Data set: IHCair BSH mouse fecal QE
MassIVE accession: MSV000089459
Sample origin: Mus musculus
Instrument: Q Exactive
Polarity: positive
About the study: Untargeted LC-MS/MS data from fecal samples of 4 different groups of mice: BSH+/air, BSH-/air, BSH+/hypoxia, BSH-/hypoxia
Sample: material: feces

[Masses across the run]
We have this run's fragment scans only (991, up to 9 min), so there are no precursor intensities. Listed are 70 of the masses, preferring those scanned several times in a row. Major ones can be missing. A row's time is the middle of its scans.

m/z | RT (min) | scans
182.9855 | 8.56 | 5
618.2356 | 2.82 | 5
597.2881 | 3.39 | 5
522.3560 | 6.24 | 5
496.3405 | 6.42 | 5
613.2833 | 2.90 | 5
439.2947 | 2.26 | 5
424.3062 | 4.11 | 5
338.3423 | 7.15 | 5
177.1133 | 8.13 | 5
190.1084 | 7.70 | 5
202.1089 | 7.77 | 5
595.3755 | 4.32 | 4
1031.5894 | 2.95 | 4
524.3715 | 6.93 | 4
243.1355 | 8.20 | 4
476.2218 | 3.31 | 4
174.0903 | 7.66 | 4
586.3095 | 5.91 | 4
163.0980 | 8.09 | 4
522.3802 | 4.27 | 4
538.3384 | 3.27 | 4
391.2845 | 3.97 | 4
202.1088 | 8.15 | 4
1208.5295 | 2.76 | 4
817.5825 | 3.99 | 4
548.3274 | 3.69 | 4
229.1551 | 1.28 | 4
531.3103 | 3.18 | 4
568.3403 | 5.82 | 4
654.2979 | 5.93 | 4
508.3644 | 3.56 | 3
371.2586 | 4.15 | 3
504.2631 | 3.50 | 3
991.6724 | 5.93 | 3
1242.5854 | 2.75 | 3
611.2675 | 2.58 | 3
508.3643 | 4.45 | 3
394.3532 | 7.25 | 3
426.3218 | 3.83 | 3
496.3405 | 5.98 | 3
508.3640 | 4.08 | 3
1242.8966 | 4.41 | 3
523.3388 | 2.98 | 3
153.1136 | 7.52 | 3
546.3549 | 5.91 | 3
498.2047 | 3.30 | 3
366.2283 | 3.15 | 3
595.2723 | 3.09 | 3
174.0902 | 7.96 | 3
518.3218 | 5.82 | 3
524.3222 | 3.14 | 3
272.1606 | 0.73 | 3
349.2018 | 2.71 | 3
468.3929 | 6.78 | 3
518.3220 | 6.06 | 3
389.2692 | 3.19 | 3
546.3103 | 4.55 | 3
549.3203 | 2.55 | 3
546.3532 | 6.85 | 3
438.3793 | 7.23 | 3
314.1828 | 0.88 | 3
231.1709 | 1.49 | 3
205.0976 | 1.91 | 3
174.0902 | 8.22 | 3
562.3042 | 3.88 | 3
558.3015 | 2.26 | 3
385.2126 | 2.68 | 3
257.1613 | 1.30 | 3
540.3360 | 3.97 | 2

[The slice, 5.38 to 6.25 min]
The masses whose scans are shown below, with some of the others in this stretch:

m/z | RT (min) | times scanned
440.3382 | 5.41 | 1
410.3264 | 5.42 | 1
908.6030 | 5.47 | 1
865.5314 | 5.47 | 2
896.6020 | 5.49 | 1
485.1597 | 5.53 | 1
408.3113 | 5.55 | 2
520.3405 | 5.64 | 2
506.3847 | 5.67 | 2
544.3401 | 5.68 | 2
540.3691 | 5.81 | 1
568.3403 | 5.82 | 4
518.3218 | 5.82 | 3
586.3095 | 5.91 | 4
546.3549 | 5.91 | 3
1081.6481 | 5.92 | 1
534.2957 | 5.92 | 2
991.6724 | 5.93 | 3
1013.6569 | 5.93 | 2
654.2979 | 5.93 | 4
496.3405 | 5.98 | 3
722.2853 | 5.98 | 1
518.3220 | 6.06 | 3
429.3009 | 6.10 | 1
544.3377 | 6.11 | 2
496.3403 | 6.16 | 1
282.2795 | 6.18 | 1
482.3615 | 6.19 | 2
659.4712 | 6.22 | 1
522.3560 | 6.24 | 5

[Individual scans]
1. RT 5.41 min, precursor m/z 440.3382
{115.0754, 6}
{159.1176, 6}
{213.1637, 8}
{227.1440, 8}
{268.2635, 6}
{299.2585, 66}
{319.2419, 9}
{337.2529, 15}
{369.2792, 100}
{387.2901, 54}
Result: Level 3: C25H42O5 | [M+NH4]+ | Cholic Acid, Methyl Ester or isomer | COC(=O)CCC(C)C1CCC2C3C(O)CC4CC(O)CCC4(C)C3CC(O)C12C.
Peaks:
- 115.0754: C6H11O2+
- 159.1176: C12H15+
- 213.1637: C16H21+
- 337.2529: C24H33O+
- 369.2792: C25H37O2+
- 387.2901: C25H39O3+ (loss of 2 H2O + NH3)

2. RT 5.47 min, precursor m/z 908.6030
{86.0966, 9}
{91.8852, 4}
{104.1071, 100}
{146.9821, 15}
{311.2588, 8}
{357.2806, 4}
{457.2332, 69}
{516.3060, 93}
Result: By mass alone: 104.1071 C5H14NO+, 86.0966 C5H12N+. No confident formula. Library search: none.

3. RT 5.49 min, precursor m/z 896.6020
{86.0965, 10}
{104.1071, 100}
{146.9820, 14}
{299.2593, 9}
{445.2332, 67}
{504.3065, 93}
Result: By mass alone: 104.1071 C5H14NO+, 86.0965 C5H12N+. No confident formula. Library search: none.

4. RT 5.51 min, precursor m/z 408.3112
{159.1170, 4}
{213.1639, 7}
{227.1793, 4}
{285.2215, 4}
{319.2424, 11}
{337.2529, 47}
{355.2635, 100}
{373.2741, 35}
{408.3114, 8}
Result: Ion C24H42NO4+, likely [M+NH4]+ of C24H38O4; structure open.
Peaks:
- 213.1639: C16H21+
- 319.2424: C24H31+
- 337.2529: C24H33O+
- 355.2635: C24H35O2+ (loss of 2 H2O + NH3)
- 373.2741: C24H37O3+ (loss of H2O + NH3)
- 408.3114: C24H42NO4+ (precursor)
Ranked candidates for C24H38O4 [M+NH4]+:
- 0.28 12alpha-hydroxy-3-oxo-5beta-cholan-24-oate, CC(CCC(=O)O)C1CCC2C3CCC4CC(=O)CCC4(C)C3CC(O)C12C
- 0.21 7alpha-hydroxy-3-oxo-5beta-cholan-24-oate, CC(CCC(=O)O)C1CCC2C3C(O)CC4CC(=O)CCC4(C)C3CCC12C
- 0.03 CC(CCC(=O)O)C1CCC2C3CC(=O)C4CC(O)CCC4(C)C3CCC12C
- 0.48 none of these

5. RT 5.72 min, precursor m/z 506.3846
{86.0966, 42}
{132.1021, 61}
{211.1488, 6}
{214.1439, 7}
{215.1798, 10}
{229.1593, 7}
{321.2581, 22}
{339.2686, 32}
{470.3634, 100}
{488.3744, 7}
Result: Likely leucinodeoxycholic acid, CC(C)CC(NC(=O)CCC(C)C1CCC2C3CCC4CC(O)CCC4(C)C3CC(O)C12C)C(=O)O or a close isomer (C30H51NO5, [M+H]+).
Peaks:
- 86.0966: C5H12N+
- 132.1021: C6H14NO2+
- 211.1488: C16H19+
- 214.1439: C11H20NO3+
- 215.1798: C16H23+
- 229.1593: C16H21O+
- 470.3634: C30H48NO3+ (loss of 2 H2O)
- 488.3744: C30H50NO4+ (loss of H2O)

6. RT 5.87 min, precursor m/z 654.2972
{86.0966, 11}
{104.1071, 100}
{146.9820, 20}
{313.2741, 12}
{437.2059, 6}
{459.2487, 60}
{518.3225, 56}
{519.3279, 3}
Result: By mass alone: 104.1071 C5H14NO+, 86.0966 C5H12N+. No confident formula. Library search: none.

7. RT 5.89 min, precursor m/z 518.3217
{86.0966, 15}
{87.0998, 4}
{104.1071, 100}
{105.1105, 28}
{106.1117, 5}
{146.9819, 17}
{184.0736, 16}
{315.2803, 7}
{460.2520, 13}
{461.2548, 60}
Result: Probably LPC 16:0, C24H50NO7P, as [M+Na]+.
Peaks:
- 86.0966: C5H12N+
- 104.1071: C5H14NO+
- 146.9819: C2H5NaO4P+

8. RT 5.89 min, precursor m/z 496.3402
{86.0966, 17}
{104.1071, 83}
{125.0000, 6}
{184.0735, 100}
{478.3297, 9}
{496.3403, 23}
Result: lysophosphatidylcholine; LPC 16:0; C24H50NO7P; [M+H]+.
Peaks:
- 86.0966: C5H12N+
- 104.1071: C5H14NO+
- 125.0000: C2H6O4P+
- 184.0735: C5H15NO4P+
- 478.3297: C24H49NO6P+ (loss of H2O)
- 496.3403: C24H51NO7P+ (precursor)

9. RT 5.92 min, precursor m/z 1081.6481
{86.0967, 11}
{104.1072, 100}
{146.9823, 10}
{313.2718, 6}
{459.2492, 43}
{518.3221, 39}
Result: By mass alone: 104.1072 C5H14NO+, 86.0967 C5H12N+. No confident formula. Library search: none.

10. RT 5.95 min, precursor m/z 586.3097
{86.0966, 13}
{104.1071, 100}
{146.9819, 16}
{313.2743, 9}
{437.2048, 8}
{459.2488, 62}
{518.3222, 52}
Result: By mass alone: 104.1071 C5H14NO+, 86.0966 C5H12N+. No confident formula. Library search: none.

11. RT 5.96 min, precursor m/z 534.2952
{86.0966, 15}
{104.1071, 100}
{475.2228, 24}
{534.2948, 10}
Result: Comes out with scan 8, and the two masses fit one molecule, C24H50NO7P, as [M+H]+ there and [M+K]+ here. Probably LPC 16:0, C24H50NO7P, as [M+K]+.
Peaks:
- 86.0966: C5H12N+
- 104.1071: C5H14NO+
- 475.2228: C21H41KO7P+ (loss of C3H9N)
- 534.2948: C24H50KNO7P+ (precursor)

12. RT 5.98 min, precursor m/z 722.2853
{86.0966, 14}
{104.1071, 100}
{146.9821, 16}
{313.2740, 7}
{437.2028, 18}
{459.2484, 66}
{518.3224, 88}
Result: By mass alone: 104.1071 C5H14NO+, 86.0966 C5H12N+. No confident formula. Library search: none.

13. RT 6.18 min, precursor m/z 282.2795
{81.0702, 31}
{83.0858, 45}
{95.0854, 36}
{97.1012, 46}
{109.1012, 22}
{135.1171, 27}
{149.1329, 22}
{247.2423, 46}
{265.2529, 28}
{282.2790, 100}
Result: Tentatively the lipid FA 18:1 amide (C18H35NO, [M+H]+).
Peaks:
- 81.0702: C6H9+
- 83.0858: C6H11+ (loss of C12H25NO)
- 95.0854: C7H11+ (loss of C11H25NO)
- 97.1012: C7H13+ (loss of C11H23NO)
- 109.1012: C8H13+ (loss of C10H23NO)
- 135.1171: C10H15+
- 149.1329: C11H17+
- 247.2423: C18H31+ (loss of H2O + NH3)
- 265.2529: C18H33O+ (loss of NH3)
- 282.2790: C18H36NO+ (precursor)

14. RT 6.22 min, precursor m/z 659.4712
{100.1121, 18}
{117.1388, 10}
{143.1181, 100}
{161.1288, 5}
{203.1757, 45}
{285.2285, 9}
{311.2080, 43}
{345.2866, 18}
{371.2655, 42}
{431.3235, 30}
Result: Ion C32H63N6O8+, likely [M+H]+ of C32H62N6O8; structure open.
Peaks:
- 100.1121: C6H14N+
- 117.1388: C6H17N2+
- 143.1181: C7H15N2O+
- 161.1288: C7H17N2O2+
- 203.1757: C10H23N2O2+
- 285.2285: C14H29N4O2+
- 345.2866: C17H37N4O3+
- 371.2655: C18H35N4O4+
- 431.3235: C21H43N4O5+
Ranked candidates for C32H62N6O8 [M+H]+:
- 0.21 CC(C)OC(=O)NCCCCCCNC(=O)N(CCCCCCNC(=O)OC(C)C)C(=O)NCCCCCCNC(=O)OC(C)C (in silico)
- 0.79 none of these

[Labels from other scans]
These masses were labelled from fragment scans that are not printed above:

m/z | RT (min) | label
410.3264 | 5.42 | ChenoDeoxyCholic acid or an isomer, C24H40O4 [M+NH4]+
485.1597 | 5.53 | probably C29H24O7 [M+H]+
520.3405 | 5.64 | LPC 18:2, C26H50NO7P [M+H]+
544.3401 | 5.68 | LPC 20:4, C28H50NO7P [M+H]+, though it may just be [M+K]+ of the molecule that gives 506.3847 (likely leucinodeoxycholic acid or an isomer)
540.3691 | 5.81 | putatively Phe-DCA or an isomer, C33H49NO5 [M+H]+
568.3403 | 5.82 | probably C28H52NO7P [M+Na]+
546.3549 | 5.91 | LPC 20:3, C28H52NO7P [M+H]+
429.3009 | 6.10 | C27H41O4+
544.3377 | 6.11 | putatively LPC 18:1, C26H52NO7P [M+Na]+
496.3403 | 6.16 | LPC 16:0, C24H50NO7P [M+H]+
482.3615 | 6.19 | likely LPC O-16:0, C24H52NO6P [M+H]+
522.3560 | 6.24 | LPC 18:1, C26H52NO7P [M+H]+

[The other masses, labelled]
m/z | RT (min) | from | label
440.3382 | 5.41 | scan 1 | tentatively Cholic Acid, Methyl Ester or an isomer, C25H42O5 [M+NH4]+
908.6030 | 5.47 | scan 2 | unknown
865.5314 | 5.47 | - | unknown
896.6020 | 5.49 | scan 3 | unknown
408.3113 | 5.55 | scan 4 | probably C24H38O4 [M+NH4]+
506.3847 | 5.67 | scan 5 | likely leucinodeoxycholic acid or an isomer, C30H51NO5 [M+H]+
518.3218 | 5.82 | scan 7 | likely LPC 16:0, C24H50NO7P [M+Na]+
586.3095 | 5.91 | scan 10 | unknown
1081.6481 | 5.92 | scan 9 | unknown
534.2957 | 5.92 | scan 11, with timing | probably [M+K]+ of the molecule that gives 496.3405 (LPC 16:0)
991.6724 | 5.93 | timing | probably [2M+H]+ of the molecule that gives 496.3405 (LPC 16:0)
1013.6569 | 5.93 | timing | probably [2M+Na]+ of the molecule that gives 496.3405 (LPC 16:0)
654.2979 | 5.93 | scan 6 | unknown
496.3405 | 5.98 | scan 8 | LPC 16:0, C24H50NO7P [M+H]+
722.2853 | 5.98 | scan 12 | unknown
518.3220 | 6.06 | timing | probably [M+Na]+ of the molecule that gives 496.3405 (LPC 16:0)
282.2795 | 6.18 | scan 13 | tentatively FA 18:1 amide, C18H35NO [M+H]+, usually a lab contaminant
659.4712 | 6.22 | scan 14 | probably C32H62N6O8 [M+H]+

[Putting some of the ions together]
- At 5.98 min, 5 masses probably come from one molecule, LPC 16:0 (C24H50NO7P): 496.3405 [M+H]+, 518.3220 [M+Na]+, 534.2957 [M+K]+, 991.6724 [2M+H]+ and 1013.6569 [2M+Na]+.